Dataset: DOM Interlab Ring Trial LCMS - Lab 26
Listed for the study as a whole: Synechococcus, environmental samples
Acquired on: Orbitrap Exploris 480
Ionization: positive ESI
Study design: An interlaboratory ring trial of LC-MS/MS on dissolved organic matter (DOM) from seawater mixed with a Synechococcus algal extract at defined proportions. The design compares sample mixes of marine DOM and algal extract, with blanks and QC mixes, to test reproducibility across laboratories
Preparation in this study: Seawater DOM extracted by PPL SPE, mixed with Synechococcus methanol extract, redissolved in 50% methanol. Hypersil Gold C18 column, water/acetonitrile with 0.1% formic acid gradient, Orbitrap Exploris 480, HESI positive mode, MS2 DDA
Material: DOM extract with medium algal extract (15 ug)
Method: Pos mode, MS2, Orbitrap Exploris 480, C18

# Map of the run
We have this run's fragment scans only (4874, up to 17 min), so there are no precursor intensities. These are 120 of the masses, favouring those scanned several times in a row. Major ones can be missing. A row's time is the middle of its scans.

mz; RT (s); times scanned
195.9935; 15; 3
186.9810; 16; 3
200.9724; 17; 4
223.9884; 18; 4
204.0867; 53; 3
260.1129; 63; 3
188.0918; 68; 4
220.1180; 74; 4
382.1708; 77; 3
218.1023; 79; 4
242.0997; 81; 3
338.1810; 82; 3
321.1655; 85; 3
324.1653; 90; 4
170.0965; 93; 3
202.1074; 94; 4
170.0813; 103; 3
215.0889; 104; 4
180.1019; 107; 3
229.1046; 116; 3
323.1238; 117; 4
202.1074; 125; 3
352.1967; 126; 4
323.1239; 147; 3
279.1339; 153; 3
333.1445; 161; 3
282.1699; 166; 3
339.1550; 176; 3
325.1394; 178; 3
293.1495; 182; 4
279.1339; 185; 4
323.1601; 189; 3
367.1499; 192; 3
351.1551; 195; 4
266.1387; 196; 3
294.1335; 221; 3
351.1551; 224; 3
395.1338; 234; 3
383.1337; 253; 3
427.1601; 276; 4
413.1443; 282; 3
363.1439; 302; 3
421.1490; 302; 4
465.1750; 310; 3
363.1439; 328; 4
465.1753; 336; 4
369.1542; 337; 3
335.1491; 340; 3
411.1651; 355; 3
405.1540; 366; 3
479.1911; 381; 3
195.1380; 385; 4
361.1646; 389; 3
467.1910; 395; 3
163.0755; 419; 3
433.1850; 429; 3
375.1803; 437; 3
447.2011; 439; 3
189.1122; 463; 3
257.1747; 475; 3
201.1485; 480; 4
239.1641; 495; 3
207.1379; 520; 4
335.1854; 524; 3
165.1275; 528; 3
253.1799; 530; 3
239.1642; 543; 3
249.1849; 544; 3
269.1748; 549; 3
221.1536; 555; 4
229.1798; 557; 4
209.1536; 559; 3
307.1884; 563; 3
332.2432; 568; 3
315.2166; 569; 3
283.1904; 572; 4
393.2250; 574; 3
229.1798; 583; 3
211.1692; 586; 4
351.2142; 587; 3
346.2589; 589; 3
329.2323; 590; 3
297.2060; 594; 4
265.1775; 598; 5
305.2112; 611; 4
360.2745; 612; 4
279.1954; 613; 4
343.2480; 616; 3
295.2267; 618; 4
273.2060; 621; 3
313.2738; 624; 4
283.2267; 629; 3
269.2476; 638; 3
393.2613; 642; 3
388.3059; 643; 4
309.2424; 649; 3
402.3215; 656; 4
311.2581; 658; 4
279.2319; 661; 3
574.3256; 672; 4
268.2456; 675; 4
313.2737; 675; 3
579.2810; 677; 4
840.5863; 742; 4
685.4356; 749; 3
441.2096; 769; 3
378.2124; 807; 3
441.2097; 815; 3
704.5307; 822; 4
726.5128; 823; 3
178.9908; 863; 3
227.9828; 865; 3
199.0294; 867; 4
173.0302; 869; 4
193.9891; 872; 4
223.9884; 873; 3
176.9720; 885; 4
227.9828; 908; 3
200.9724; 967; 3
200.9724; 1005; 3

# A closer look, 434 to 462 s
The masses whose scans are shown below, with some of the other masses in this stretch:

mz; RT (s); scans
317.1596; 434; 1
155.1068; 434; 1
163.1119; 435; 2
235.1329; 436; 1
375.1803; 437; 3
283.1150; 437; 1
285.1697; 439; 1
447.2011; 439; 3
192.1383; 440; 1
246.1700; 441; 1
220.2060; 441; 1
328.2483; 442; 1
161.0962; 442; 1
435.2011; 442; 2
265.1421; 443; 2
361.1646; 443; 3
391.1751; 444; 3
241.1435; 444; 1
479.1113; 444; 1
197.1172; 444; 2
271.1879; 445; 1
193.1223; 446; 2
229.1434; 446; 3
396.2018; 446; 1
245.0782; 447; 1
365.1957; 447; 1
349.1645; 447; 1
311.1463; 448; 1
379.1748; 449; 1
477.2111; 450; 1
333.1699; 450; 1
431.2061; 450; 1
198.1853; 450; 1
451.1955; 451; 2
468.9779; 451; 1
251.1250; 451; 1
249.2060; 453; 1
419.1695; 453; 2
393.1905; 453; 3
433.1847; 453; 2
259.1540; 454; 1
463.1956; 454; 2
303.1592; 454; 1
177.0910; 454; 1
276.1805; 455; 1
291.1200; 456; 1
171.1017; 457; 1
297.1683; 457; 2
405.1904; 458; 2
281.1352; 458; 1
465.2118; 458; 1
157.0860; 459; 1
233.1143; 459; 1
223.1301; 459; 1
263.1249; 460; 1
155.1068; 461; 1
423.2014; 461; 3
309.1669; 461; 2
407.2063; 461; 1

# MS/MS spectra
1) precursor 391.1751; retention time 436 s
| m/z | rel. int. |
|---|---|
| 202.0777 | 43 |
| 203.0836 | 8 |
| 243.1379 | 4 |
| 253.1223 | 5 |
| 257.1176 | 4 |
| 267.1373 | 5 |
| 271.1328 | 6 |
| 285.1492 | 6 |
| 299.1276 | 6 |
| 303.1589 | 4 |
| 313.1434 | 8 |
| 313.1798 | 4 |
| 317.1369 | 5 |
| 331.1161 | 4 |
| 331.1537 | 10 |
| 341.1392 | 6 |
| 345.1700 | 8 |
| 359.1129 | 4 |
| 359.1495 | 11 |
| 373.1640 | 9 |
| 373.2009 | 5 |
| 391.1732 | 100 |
Ion formula C21H27O7+; adduct and structure open.
Peaks:
  m/z 243.1379 C16H19O2+
  m/z 253.1223 C17H17O2+
  m/z 257.1176 C16H17O3+
  m/z 267.1373 C18H19O2+
  m/z 271.1328 C17H19O3+
  m/z 285.1492 C18H21O3+
  m/z 299.1276 C18H19O4+ (loss of C3H8O3)
  m/z 303.1589 C18H23O4+ (loss of C3H4O3)
  m/z 313.1434 C19H21O4+ (loss of C2H6O3)
  m/z 313.1798 C20H25O3+ (loss of CH2O4)
  m/z 331.1537 C19H23O5+ (loss of C2H4O2)
  m/z 341.1392 C20H21O5+
  m/z 345.1700 C20H25O5+ (loss of CH2O2)
  m/z 359.1495 C20H23O6+ (loss of CH4O)
  m/z 373.1640 C21H25O6+ (loss of H2O)
  m/z 391.1732 C21H27O7+ precursor

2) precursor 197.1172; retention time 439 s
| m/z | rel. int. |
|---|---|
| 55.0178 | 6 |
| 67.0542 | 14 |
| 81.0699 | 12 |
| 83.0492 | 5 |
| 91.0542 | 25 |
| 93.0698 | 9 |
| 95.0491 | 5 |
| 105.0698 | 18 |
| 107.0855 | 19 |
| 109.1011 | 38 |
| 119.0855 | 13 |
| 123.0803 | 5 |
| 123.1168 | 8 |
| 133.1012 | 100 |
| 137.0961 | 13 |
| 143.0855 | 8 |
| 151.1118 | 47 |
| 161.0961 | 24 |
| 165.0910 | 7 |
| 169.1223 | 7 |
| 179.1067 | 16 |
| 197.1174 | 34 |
Ion formula C11H17O3+; adduct and structure open.
Peaks:
  m/z 55.0178 C3H3O+
  m/z 67.0542 C5H7+
  m/z 81.0699 C6H9+
  m/z 83.0492 C5H7O+
  m/z 91.0542 C7H7+
  m/z 93.0698 C7H9+
  m/z 95.0491 C6H7O+
  m/z 105.0698 C8H9+ (loss of C3H8O3)
  m/z 107.0855 C8H11+ (loss of C3H6O3)
  m/z 109.1011 C8H13+ (loss of C3H4O3)
  m/z 119.0855 C9H11+ (loss of C2H6O3)
  m/z 123.0803 C8H11O+ (loss of C3H6O2)
  m/z 123.1168 C9H15+ (loss of C2H2O3)
  m/z 133.1012 C10H13+ (loss of CH2O2 + H2O)
  m/z 137.0961 C9H13O+ (loss of C2H4O2)
  m/z 143.0855 C11H11+ (loss of 3 H2O)
  m/z 151.1118 C10H15O+ (loss of CH2O2)
  m/z 161.0961 C11H13O+ (loss of 2 H2O)
  m/z 165.0910 C10H13O2+ (loss of CH4O)
  m/z 169.1223 C10H17O2+ (loss of CO)
  m/z 179.1067 C11H15O2+ (loss of H2O)
  m/z 197.1174 C11H17O3+ precursor
Chance of each structure for C11H16O3 [M+H]+:
  0.09 Loliolide, CC1(C)CC(O)CC2(C)OC(=O)C=C12
  0.04 1-oxacyclododec-9-ene-2,12-dione, O=C1CC=CCCCCCCC(=O)O1
  0.87 none of these

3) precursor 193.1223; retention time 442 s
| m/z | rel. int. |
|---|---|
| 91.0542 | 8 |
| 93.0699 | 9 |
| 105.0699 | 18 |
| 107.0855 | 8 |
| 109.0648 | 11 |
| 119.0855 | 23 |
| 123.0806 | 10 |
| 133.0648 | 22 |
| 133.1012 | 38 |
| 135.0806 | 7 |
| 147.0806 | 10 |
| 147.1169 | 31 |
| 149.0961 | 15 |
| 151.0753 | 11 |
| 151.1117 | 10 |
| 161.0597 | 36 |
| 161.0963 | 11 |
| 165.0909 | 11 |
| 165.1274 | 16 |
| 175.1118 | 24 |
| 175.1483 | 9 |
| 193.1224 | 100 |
Ion formula C12H17O2+; adduct and structure open.
Peaks:
  m/z 91.0542 C7H7+
  m/z 93.0699 C7H9+
  m/z 105.0699 C8H9+ (loss of C4H8O2)
  m/z 107.0855 C8H11+ (loss of C4H6O2)
  m/z 109.0648 C7H9O+ (loss of C5H8O)
  m/z 119.0855 C9H11+ (loss of C3H6O2)
  m/z 123.0806 C8H11O+ (loss of C4H6O)
  m/z 133.0648 C9H9O+ (loss of C3H8O)
  m/z 133.1012 C10H13+ (loss of C2H4O2)
  m/z 135.0806 C9H11O+ (loss of C3H6O)
  m/z 147.0806 C10H11O+ (loss of C2H6O)
  m/z 147.1169 C11H15+ (loss of CH2O2)
  m/z 149.0961 C10H13O+ (loss of C2H4O)
  m/z 151.0753 C9H11O2+ (loss of C3H6)
  m/z 151.1117 C10H15O+ (loss of C2H2O)
  m/z 161.0963 C11H13O+ (loss of CH4O)
  m/z 165.0909 C10H13O2+ (loss of C2H4)
  m/z 165.1274 C11H17O+ (loss of CO)
  m/z 175.1118 C12H15O+ (loss of H2O)
  m/z 193.1224 C12H17O2+ precursor

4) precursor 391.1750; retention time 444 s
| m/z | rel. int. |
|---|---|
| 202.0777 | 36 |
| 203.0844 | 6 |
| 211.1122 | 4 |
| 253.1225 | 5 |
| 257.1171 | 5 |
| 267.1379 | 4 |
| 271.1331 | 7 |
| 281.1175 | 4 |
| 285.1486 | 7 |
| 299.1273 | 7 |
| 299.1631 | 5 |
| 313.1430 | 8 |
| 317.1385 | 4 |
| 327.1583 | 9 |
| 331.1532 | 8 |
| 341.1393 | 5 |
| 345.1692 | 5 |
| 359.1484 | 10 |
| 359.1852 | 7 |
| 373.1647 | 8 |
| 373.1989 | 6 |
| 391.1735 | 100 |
Likely formula C21H26O7 ([M+H]+, ion C21H27O7+).
Peaks:
  m/z 211.1122 C15H15O+
  m/z 253.1225 C17H17O2+
  m/z 257.1171 C16H17O3+
  m/z 267.1379 C18H19O2+
  m/z 271.1331 C17H19O3+
  m/z 281.1175 C18H17O3+
  m/z 285.1486 C18H21O3+
  m/z 299.1273 C18H19O4+ (loss of C3H8O3)
  m/z 313.1430 C19H21O4+ (loss of C2H6O3)
  m/z 317.1385 C18H21O5+ (loss of C3H6O2)
  m/z 327.1583 C20H23O4+ (loss of CH2O2 + H2O)
  m/z 331.1532 C19H23O5+ (loss of C2H4O2)
  m/z 341.1393 C20H21O5+
  m/z 345.1692 C20H25O5+ (loss of CH2O2)
  m/z 359.1484 C20H23O6+ (loss of CH4O)
  m/z 373.1647 C21H25O6+ (loss of H2O)
  m/z 391.1735 C21H27O7+ precursor
Chance of each structure for C21H26O7 [M+H]+:
  0.12 Salvinorin B, COC(=O)C1CC(O)C(=O)C2C1(C)CCC1C(=O)OC(c3ccoc3)CC12C
  0.03 COC1=CC(O)C2CC3OC(=O)CC4C(C)=C(OC)C(=O)C(C2(C)C1=O)C34C
  0.85 none of these

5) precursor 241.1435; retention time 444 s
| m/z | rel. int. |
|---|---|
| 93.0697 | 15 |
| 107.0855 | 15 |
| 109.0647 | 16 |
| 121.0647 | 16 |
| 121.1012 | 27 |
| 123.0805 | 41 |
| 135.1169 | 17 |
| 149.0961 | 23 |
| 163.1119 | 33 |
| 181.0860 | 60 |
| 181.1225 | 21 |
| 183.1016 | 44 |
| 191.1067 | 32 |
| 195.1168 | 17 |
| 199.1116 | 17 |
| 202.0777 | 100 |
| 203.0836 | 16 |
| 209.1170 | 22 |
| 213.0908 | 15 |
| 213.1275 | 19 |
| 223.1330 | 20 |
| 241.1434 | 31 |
Ion formula C13H21O4+; adduct and structure open.
Peaks:
  m/z 93.0697 C7H9+
  m/z 107.0855 C8H11+
  m/z 109.0647 C7H9O+
  m/z 121.0647 C8H9O+
  m/z 121.1012 C9H13+
  m/z 123.0805 C8H11O+
  m/z 135.1169 C10H15+
  m/z 149.0961 C10H13O+ (loss of C3H8O3)
  m/z 163.1119 C11H15O+ (loss of C2H6O3)
  m/z 181.0860 C10H13O3+ (loss of C3H8O)
  m/z 181.1225 C11H17O2+ (loss of C2H4O2)
  m/z 183.1016 C10H15O3+ (loss of C3H6O)
  m/z 191.1067 C12H15O2+
  m/z 209.1170 C12H17O3+ (loss of CH4O)
  m/z 223.1330 C13H19O3+ (loss of H2O)
  m/z 241.1434 C13H21O4+ precursor
Chance of each structure for C13H20O4 [M+H]+:
  0.07 methyl 7-(3-hydroxy-5-oxocyclopenten-1-yl)heptanoate, COC(=O)CCCCCCC1=CC(O)CC1=O
  0.04 Zopfiellin B, COC(=O)CCC(C)C1=CC(=O)C(C)(O)CC1
  0.89 none of these

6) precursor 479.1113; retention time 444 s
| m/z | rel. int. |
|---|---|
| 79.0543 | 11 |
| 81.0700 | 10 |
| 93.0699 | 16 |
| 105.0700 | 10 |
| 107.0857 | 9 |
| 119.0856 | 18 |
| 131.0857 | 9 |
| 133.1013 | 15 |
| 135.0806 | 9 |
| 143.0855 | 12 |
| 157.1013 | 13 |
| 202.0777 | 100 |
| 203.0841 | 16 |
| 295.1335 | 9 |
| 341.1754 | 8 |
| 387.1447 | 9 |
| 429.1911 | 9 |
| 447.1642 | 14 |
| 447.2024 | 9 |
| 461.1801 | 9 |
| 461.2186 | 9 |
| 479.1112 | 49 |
Small ions: 157.1013 C12H13+, 143.0855 C11H11+, 135.0806 C9H11O+, 133.1013 C10H13+, 131.0857 C10H11+, 119.0856 C9H11+, 107.0857 C8H11+, 105.0700 C8H9+, 93.0699 C7H9+, 81.0700 C6H9+, 79.0543 C6H7+.

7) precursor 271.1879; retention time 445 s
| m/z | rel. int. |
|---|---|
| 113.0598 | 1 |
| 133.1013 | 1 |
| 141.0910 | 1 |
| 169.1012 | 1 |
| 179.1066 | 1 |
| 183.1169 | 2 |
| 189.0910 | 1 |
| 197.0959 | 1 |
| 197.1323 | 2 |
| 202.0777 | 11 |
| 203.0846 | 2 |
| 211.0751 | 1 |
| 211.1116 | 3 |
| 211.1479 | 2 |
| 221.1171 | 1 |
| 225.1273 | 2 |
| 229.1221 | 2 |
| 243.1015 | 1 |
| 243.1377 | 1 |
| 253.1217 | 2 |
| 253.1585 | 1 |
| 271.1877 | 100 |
Ion formula probably C13H28NaO4+. Another ion of the same compound would help confirm this.

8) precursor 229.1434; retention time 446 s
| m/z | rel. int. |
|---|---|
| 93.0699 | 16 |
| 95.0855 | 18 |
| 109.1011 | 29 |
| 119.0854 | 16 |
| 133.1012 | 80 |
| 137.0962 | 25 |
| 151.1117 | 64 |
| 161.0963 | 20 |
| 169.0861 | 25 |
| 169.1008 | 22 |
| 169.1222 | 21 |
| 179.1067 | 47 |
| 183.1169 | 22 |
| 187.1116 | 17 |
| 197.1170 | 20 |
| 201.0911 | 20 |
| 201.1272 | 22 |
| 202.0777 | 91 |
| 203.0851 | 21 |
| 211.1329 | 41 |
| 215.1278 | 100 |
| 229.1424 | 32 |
Likely formula C12H20O4 ([M+H]+, ion C12H21O4+).
Peaks:
  m/z 93.0699 C7H9+
  m/z 95.0855 C7H11+
  m/z 109.1011 C8H13+
  m/z 119.0854 C9H11+
  m/z 133.1012 C10H13+
  m/z 137.0962 C9H13O+ (loss of C3H8O3)
  m/z 151.1117 C10H15O+ (loss of C2H6O3)
  m/z 161.0963 C11H13O+
  m/z 169.0861 C9H13O3+ (loss of C3H8O)
  m/z 169.1222 C10H17O2+ (loss of C2H4O2)
  m/z 179.1067 C11H15O2+
  m/z 197.1170 C11H17O3+ (loss of CH4O)
  m/z 211.1329 C12H19O3+ (loss of H2O)
  m/z 215.1278 C11H19O4+ (loss of CH2)
  m/z 229.1424 C12H21O4+ precursor

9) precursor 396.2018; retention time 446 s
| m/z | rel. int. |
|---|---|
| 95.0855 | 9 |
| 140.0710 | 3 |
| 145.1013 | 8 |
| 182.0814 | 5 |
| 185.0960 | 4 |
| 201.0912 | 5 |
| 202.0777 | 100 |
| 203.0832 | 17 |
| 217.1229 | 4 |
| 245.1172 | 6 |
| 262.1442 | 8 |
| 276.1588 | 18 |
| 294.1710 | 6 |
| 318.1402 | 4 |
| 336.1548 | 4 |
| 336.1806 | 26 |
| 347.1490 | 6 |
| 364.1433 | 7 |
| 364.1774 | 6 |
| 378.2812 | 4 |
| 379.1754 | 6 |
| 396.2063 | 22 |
Likely formula C20H29NO7 ([M+H]+, ion C20H30NO7+).
Peaks:
  m/z 95.0855 C7H11+
  m/z 145.1013 C11H13+
  m/z 182.0814 C9H12NO3+
  m/z 201.0912 C13H13O2+
  m/z 245.1172 C15H17O3+
  m/z 262.1442 C15H20NO3+
  m/z 276.1588 C16H22NO3+
  m/z 336.1806 C18H26NO5+ (loss of C2H4O2)
  m/z 347.1490 C19H23O6+
  m/z 379.1754 C20H27O7+ (loss of NH3)
  m/z 396.2063 C20H30NO7+ precursor

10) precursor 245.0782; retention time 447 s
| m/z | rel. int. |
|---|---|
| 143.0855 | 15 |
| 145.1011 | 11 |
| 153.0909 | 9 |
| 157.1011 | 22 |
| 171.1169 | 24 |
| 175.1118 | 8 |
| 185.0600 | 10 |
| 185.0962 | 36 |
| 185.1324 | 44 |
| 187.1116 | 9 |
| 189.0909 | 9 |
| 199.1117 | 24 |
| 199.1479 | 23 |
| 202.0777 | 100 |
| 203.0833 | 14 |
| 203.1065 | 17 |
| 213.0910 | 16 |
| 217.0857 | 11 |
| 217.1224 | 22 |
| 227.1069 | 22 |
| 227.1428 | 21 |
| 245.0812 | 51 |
Ion formula C12H14NaO4+; adduct and structure open. Another ion of the same compound would help confirm this.

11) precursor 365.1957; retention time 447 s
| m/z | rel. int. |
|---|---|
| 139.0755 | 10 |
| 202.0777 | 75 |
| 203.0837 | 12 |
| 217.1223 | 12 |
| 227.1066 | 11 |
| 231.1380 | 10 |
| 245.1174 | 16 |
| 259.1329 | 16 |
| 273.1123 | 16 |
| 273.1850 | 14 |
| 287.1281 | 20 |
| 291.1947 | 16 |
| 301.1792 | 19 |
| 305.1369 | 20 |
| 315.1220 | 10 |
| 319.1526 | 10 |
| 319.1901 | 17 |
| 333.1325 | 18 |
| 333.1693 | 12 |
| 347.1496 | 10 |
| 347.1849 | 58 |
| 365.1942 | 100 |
Ion formula C20H29O6+; adduct and structure open.
Peaks:
  m/z 139.0755 C8H11O2+
  m/z 217.1223 C14H17O2+
  m/z 231.1380 C15H19O2+
  m/z 245.1174 C15H17O3+
  m/z 259.1329 C16H19O3+
  m/z 273.1850 C18H25O2+ (loss of C2H4O4)
  m/z 287.1281 C17H19O4+
  m/z 291.1947 C18H27O3+ (loss of C2H2O3)
  m/z 301.1792 C19H25O3+ (loss of CH2O2 + H2O)
  m/z 319.1901 C19H27O4+ (loss of CH2O2)
  m/z 333.1693 C19H25O5+ (loss of CH4O)
  m/z 347.1849 C20H27O5+ (loss of H2O)
  m/z 365.1942 C20H29O6+ precursor

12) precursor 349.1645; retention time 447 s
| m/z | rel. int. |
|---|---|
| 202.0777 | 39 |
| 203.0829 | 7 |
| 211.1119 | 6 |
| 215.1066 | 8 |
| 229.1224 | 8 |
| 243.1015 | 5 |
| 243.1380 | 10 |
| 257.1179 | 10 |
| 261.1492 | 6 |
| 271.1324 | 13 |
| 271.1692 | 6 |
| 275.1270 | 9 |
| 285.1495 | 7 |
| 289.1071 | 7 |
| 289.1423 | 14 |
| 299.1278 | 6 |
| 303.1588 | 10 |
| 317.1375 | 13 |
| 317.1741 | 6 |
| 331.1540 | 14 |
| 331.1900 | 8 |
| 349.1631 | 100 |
Ion formula C19H25O6+; adduct and structure open.
Peaks:
  m/z 211.1119 C15H15O+
  m/z 215.1066 C14H15O2+
  m/z 229.1224 C15H17O2+
  m/z 243.1015 C15H15O3+
  m/z 243.1380 C16H19O2+
  m/z 257.1179 C16H17O3+ (loss of C3H8O3)
  m/z 261.1492 C16H21O3+ (loss of C3H4O3)
  m/z 271.1324 C17H19O3+ (loss of C2H6O3)
  m/z 271.1692 C18H23O2+ (loss of CH2O4)
  m/z 275.1270 C16H19O4+ (loss of C3H6O2)
  m/z 289.1071 C16H17O5+ (loss of C3H8O)
  m/z 299.1278 C18H19O4+
  m/z 303.1588 C18H23O4+ (loss of CH2O2)
  m/z 317.1375 C18H21O5+ (loss of CH4O)
  m/z 331.1540 C19H23O5+ (loss of H2O)
  m/z 349.1631 C19H25O6+ precursor

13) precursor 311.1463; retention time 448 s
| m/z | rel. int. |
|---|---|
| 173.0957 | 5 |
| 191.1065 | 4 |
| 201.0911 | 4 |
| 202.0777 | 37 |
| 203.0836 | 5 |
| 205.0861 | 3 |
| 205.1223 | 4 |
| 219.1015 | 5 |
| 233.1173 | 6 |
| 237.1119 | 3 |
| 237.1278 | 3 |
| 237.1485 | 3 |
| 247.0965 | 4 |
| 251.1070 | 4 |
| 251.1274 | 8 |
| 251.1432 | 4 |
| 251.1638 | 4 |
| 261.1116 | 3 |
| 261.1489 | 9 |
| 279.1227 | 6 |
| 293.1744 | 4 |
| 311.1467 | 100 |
Small ions: 173.0957 C12H13O+.

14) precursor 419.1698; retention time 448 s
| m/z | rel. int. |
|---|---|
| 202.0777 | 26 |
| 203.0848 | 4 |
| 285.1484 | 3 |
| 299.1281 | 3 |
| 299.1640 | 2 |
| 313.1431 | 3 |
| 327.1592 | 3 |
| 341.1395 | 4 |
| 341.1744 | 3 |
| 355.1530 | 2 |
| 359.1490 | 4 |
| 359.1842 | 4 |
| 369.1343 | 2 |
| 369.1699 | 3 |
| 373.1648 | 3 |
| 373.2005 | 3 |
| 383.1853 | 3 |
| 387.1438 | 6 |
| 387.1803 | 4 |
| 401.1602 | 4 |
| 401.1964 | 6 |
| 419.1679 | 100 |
Ion formula probably C22H27O8+.
Peaks:
  m/z 285.1484 C18H21O3+
  m/z 299.1281 C18H19O4+
  m/z 299.1640 C19H23O3+
  m/z 313.1431 C19H21O4+
  m/z 327.1592 C20H23O4+ (loss of C2H4O4)
  m/z 341.1744 C21H25O4+ (loss of CH2O4)
  m/z 355.1530 C21H23O5+ (loss of CH2O2 + H2O)
  m/z 359.1490 C20H23O6+ (loss of C2H4O2)
  m/z 369.1343 C21H21O6+
  m/z 373.1648 C21H25O6+ (loss of CH2O2)
  m/z 387.1438 C21H23O7+ (loss of CH4O)
  m/z 401.1602 C22H25O7+ (loss of H2O)
  m/z 419.1679 C22H27O8+ precursor

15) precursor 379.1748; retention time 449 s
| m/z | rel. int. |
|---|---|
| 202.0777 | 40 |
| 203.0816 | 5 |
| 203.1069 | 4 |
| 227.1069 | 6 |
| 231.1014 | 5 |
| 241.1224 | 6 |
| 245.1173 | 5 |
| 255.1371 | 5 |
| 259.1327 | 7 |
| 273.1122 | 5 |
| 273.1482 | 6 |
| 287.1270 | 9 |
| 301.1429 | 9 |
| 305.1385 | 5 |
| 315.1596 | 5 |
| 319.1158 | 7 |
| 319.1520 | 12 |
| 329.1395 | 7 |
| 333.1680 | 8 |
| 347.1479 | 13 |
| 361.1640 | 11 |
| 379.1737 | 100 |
Likely formula C20H26O7 ([M+H]+, ion C20H27O7+).
Peaks:
  m/z 203.1069 C13H15O2+
  m/z 227.1069 C15H15O2+
  m/z 231.1014 C14H15O3+
  m/z 241.1224 C16H17O2+
  m/z 245.1173 C15H17O3+
  m/z 255.1371 C17H19O2+
  m/z 259.1327 C16H19O3+
  m/z 273.1122 C16H17O4+
  m/z 273.1482 C17H21O3+
  m/z 287.1270 C17H19O4+ (loss of C3H8O3)
  m/z 301.1429 C18H21O4+ (loss of C2H6O3)
  m/z 305.1385 C17H21O5+ (loss of C3H6O2)
  m/z 315.1596 C19H23O4+ (loss of CH2O2 + H2O)
  m/z 347.1479 C19H23O6+ (loss of CH4O)
  m/z 361.1640 C20H25O6+ (loss of H2O)
  m/z 379.1737 C20H27O7+ precursor

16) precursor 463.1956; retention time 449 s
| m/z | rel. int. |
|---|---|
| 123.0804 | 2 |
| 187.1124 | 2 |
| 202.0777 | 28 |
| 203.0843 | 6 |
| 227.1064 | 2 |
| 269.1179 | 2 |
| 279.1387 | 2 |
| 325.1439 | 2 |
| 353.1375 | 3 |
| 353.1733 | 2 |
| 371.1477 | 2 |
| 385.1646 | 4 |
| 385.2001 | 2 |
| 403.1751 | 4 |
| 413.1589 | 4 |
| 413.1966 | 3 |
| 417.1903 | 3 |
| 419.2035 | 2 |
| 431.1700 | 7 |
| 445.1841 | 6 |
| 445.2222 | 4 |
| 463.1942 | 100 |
Ion formula probably C24H31O9+.
Peaks:
  m/z 123.0804 C8H11O+
  m/z 187.1124 C13H15O+
  m/z 227.1064 C15H15O2+
  m/z 269.1179 C17H17O3+
  m/z 279.1387 C19H19O2+
  m/z 325.1439 C20H21O4+
  m/z 353.1375 C21H21O5+
  m/z 385.1646 C22H25O6+ (loss of C2H6O3)
  m/z 385.2001 C23H29O5+ (loss of CH2O4)
  m/z 403.1751 C22H27O7+ (loss of C2H4O2)
  m/z 413.1589 C23H25O7+
  m/z 417.1903 C23H29O7+ (loss of CH2O2)
  m/z 431.1700 C23H27O8+ (loss of CH4O)
  m/z 463.1942 C24H31O9+ precursor
Chance of each structure for C24H30O9 [M+H]+:
  0.14 COC(=O)C1CC(OC(C)=O)C(=O)C2C1(C)CCC1C(=O)OC(C(O)c3ccco3)CC12C
  0.10 COC(=O)C1CC(OC(C)=O)C(=O)C2C1(C)CCC1C(=O)OC(c3ccoc3CO)CC12C
  0.04 Retrocalamin, COC(=O)CC(O)C1(C)CC(=O)C(O)C2(C)C1CCC1(C)C(c3ccoc3)OC(=O)C3OC312
  0.72 none of these

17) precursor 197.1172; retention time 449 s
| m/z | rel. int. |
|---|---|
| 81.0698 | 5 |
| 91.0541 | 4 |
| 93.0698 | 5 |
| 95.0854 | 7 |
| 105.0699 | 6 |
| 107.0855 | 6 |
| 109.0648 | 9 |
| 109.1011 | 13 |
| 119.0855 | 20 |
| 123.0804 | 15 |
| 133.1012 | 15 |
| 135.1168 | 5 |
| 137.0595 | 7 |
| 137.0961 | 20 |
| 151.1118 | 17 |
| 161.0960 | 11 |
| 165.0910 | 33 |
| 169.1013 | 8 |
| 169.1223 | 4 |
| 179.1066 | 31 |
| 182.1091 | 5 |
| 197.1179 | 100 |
Ion formula C11H17O3+; adduct and structure open.
Peaks:
  m/z 81.0698 C6H9+
  m/z 91.0541 C7H7+
  m/z 93.0698 C7H9+
  m/z 95.0854 C7H11+
  m/z 105.0699 C8H9+ (loss of C3H8O3)
  m/z 107.0855 C8H11+ (loss of C3H6O3)
  m/z 109.0648 C7H9O+ (loss of C4H8O2)
  m/z 109.1011 C8H13+ (loss of C3H4O3)
  m/z 119.0855 C9H11+ (loss of C2H6O3)
  m/z 123.0804 C8H11O+ (loss of C3H6O2)
  m/z 133.1012 C10H13+ (loss of CH2O2 + H2O)
  m/z 135.1168 C10H15+ (loss of CH2O3)
  m/z 137.0595 C8H9O2+ (loss of C3H8O)
  m/z 137.0961 C9H13O+ (loss of C2H4O2)
  m/z 151.1118 C10H15O+ (loss of CH2O2)
  m/z 161.0960 C11H13O+ (loss of 2 H2O)
  m/z 165.0910 C10H13O2+ (loss of CH4O)
  m/z 169.1223 C10H17O2+ (loss of CO)
  m/z 179.1066 C11H15O2+ (loss of H2O)
  m/z 197.1179 C11H17O3+ precursor

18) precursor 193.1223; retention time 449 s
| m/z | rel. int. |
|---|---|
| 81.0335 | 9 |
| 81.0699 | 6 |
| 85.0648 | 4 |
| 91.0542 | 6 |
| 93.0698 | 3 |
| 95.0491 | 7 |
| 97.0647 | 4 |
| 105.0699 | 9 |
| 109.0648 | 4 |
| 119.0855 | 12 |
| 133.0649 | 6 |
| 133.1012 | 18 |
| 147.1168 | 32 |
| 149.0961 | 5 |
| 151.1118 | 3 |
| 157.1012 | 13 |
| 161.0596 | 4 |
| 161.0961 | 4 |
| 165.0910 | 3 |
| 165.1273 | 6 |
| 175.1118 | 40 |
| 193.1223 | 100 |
Ion formula C12H17O2+; adduct and structure open.
Peaks:
  m/z 81.0335 C5H5O+
  m/z 81.0699 C6H9+
  m/z 85.0648 C5H9O+
  m/z 91.0542 C7H7+
  m/z 93.0698 C7H9+
  m/z 95.0491 C6H7O+ (loss of C6H10O)
  m/z 97.0647 C6H9O+ (loss of C6H8O)
  m/z 105.0699 C8H9+ (loss of C4H8O2)
  m/z 109.0648 C7H9O+ (loss of C5H8O)
  m/z 119.0855 C9H11+ (loss of C3H6O2)
  m/z 133.0649 C9H9O+ (loss of C3H8O)
  m/z 133.1012 C10H13+ (loss of C2H4O2)
  m/z 147.1168 C11H15+ (loss of CH2O2)
  m/z 149.0961 C10H13O+ (loss of C2H4O)
  m/z 151.1118 C10H15O+ (loss of C2H2O)
  m/z 157.1012 C12H13+ (loss of 2 H2O)
  m/z 161.0961 C11H13O+ (loss of CH4O)
  m/z 165.0910 C10H13O2+ (loss of C2H4)
  m/z 165.1273 C11H17O+ (loss of CO)
  m/z 175.1118 C12H15O+ (loss of H2O)
  m/z 193.1223 C12H17O2+ precursor

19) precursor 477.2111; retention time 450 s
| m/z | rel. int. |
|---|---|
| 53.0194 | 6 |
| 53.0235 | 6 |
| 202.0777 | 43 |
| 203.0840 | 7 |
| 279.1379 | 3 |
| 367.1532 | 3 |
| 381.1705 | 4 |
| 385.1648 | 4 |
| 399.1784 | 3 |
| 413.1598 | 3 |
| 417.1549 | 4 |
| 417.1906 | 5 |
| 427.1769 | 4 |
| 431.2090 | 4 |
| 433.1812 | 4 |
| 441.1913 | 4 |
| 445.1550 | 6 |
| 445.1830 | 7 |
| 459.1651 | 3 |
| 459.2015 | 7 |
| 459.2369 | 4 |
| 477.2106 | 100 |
Ion formula probably C25H33O9+. A better scan would help confirm this.
Peaks:
  m/z 279.1379 C19H19O2+
  m/z 367.1532 C22H23O5+
  m/z 381.1705 C23H25O5+
  m/z 385.1648 C22H25O6+ (loss of C3H8O3)
  m/z 413.1598 C23H25O7+
  m/z 417.1549 C22H25O8+ (loss of C3H8O)
  m/z 417.1906 C23H29O7+ (loss of C2H4O2)
  m/z 441.1913 C25H29O7+ (loss of 2 H2O)
  m/z 459.2015 C25H31O8+ (loss of H2O)
  m/z 477.2106 C25H33O9+ precursor

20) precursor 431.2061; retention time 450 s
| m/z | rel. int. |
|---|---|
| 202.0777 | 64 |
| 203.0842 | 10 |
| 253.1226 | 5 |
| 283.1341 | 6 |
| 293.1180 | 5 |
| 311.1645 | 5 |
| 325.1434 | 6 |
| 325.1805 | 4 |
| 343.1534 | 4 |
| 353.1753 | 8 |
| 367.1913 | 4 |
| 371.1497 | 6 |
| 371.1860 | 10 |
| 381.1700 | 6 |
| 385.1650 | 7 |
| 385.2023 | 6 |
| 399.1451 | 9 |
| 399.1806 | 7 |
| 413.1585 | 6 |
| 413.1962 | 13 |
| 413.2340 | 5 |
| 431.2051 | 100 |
Ion formula probably C24H31O7+. This spectrum alone may not be enough to confirm it.
Peaks:
  m/z 253.1226 C17H17O2+
  m/z 311.1645 C20H23O3+
  m/z 325.1434 C20H21O4+
  m/z 325.1805 C21H25O3+
  m/z 343.1534 C20H23O5+ (loss of C4H8O2)
  m/z 353.1753 C22H25O4+ (loss of C2H6O3)
  m/z 367.1913 C23H27O4+ (loss of CH2O2 + H2O)
  m/z 371.1497 C21H23O6+ (loss of C3H8O)
  m/z 371.1860 C22H27O5+ (loss of C2H4O2)
  m/z 381.1700 C23H25O5+
  m/z 385.1650 C22H25O6+ (loss of C2H6O)
  m/z 399.1806 C23H27O6+ (loss of CH4O)
  m/z 413.1962 C24H29O6+ (loss of H2O)
  m/z 431.2051 C24H31O7+ precursor

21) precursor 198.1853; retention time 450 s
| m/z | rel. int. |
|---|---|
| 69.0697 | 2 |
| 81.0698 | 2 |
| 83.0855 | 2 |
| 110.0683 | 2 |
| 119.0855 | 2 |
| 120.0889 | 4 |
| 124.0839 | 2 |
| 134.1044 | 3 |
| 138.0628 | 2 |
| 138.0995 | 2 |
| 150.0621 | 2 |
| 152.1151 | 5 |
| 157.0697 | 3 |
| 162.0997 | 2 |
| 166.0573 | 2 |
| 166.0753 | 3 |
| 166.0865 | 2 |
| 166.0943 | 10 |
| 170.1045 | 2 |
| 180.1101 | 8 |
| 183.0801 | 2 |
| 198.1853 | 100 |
Ion formula probably C12H24NO+.

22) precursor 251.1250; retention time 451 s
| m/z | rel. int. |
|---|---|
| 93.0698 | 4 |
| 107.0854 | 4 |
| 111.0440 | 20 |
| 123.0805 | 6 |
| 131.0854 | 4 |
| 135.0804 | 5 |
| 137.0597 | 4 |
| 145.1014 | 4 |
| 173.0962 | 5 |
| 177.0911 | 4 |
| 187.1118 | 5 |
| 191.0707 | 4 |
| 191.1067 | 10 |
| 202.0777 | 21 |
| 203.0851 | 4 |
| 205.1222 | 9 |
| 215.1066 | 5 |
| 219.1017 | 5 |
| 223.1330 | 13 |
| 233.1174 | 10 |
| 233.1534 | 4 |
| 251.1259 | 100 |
Likely formula C12H20O4 ([M+Na]+, ion C12H20NaO4+). Another ion of the same compound would help confirm this.
Peaks:
  m/z 93.0698 C7H9+
  m/z 107.0854 C8H11+
  m/z 111.0440 C6H7O2+
  m/z 123.0805 C8H11O+
  m/z 131.0854 C10H11+
  m/z 135.0804 C9H11O+
  m/z 137.0597 C8H9O2+
  m/z 145.1014 C11H13+
  m/z 173.0962 C12H13O+
  m/z 177.0911 C11H13O2+
  m/z 191.1067 C12H15O2+
  m/z 251.1259 C12H20NaO4+ precursor

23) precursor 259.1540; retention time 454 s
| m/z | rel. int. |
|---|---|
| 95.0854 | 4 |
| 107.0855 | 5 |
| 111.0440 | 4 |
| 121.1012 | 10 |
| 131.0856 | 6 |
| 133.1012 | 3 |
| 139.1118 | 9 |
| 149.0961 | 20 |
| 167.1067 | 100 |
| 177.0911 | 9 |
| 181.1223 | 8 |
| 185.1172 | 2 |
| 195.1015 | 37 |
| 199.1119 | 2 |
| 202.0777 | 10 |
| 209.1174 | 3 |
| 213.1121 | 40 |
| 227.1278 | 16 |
Tentatively dimethyl 4-oxoundecanedioate, COC(=O)CCCCCCC(=O)CCC(=O)OC or a related isomer (C13H22O5, [M+H]+).
Peaks:
  m/z 95.0854 C7H11+
  m/z 107.0855 C8H11+
  m/z 121.1012 C9H13+
  m/z 131.0856 C10H11+
  m/z 139.1118 C9H15O+
  m/z 149.0961 C10H13O+
  m/z 167.1067 C10H15O2+ (loss of C3H8O3)
  m/z 177.0911 C11H13O2+
  m/z 181.1223 C11H17O2+ (loss of C2H6O3)
  m/z 195.1015 C11H15O3+
  m/z 213.1121 C11H17O4+ (loss of C2H6O)
  m/z 227.1278 C12H19O4+ (loss of CH4O)
Chance of each structure for C13H22O5 [M+H]+:
  0.14 dimethyl 4-oxoundecanedioate, COC(=O)CCCCCCC(=O)CCC(=O)OC
  0.86 none of these

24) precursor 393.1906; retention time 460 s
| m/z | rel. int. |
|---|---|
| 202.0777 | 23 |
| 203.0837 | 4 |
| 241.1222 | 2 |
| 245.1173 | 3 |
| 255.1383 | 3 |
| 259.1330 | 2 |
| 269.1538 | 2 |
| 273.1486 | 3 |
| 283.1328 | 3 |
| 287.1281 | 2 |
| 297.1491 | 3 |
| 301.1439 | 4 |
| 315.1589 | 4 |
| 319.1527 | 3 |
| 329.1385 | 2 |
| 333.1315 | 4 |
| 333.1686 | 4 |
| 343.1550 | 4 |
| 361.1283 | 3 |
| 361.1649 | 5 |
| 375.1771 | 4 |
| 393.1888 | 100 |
Ion formula C21H29O7+; adduct and structure open.
Peaks:
  m/z 241.1222 C16H17O2+
  m/z 245.1173 C15H17O3+
  m/z 255.1383 C17H19O2+
  m/z 259.1330 C16H19O3+
  m/z 269.1538 C18H21O2+
  m/z 273.1486 C17H21O3+
  m/z 283.1328 C18H19O3+
  m/z 287.1281 C17H19O4+
  m/z 297.1491 C19H21O3+
  m/z 301.1439 C18H21O4+ (loss of C3H8O3)
  m/z 315.1589 C19H23O4+ (loss of C2H6O3)
  m/z 329.1385 C19H21O5+
  m/z 361.1649 C20H25O6+ (loss of CH4O)
  m/z 393.1888 C21H29O7+ precursor

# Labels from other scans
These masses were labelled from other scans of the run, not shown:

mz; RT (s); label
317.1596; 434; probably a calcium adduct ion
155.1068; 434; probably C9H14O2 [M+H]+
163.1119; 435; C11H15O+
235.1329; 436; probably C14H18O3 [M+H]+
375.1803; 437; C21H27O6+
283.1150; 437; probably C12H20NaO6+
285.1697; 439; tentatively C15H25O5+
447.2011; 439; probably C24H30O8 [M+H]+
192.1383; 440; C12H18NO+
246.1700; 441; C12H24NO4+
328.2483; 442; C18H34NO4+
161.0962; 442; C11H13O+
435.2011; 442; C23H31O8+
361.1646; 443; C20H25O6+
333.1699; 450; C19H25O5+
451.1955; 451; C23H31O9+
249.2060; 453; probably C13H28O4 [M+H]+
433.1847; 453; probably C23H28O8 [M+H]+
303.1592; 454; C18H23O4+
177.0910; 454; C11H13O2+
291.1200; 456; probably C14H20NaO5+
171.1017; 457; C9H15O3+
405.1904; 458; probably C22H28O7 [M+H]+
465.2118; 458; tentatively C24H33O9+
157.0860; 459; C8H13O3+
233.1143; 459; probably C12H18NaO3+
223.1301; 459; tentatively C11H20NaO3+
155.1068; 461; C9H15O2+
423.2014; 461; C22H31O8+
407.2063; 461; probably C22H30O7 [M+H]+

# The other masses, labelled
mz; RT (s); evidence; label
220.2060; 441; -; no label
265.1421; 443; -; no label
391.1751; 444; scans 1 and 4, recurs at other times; probably C21H26O7 [M+H]+ (perhaps background, or a peak's tail)
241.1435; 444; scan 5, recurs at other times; C13H21O4+ (perhaps background, or a peak's tail)
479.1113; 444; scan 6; no label
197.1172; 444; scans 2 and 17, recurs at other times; C11H17O3+ (perhaps background, or a peak's tail)
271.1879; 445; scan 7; tentatively C13H28NaO4+
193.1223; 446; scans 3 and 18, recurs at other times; C12H17O2+ (perhaps background, or a peak's tail)
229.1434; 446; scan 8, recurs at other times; probably C12H20O4 [M+H]+ (perhaps background, or a peak's tail)
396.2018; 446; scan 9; probably C20H29NO7 [M+H]+
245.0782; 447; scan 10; probably C12H14NaO4+
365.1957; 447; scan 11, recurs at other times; C20H29O6+ (perhaps background, or a peak's tail)
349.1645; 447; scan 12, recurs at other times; C19H25O6+ (perhaps background, or a peak's tail)
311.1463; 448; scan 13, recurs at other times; no label (perhaps background, or a peak's tail)
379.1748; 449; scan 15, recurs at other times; probably C20H26O7 [M+H]+ (perhaps background, or a peak's tail)
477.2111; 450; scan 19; tentatively C25H33O9+
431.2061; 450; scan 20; tentatively C24H31O7+
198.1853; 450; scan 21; tentatively C12H24NO+
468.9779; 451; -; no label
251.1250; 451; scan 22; probably C12H20O4 [M+Na]+
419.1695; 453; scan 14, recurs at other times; tentatively C22H27O8+ (perhaps background, or a peak's tail)
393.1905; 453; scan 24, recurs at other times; C21H29O7+ (perhaps background, or a peak's tail)
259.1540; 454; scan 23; tentatively dimethyl 4-oxoundecanedioate or an isomer, C13H22O5 [M+H]+
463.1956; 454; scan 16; tentatively C24H31O9+
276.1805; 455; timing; probably [M+NH4]+ of the molecule that gives 259.1540 (tentatively dimethyl 4-oxoundecanedioate or an isomer)
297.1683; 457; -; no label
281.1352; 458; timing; probably [M+Na]+ of the molecule that gives 259.1540 (tentatively dimethyl 4-oxoundecanedioate or an isomer)
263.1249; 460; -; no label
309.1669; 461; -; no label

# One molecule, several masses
- At 454 s, 3 masses probably come from one molecule, tentatively dimethyl 4-oxoundecanedioate or an isomer (C13H22O5): 259.1540 [M+H]+, 281.1352 [M+Na]+ and 276.1805 [M+NH4]+.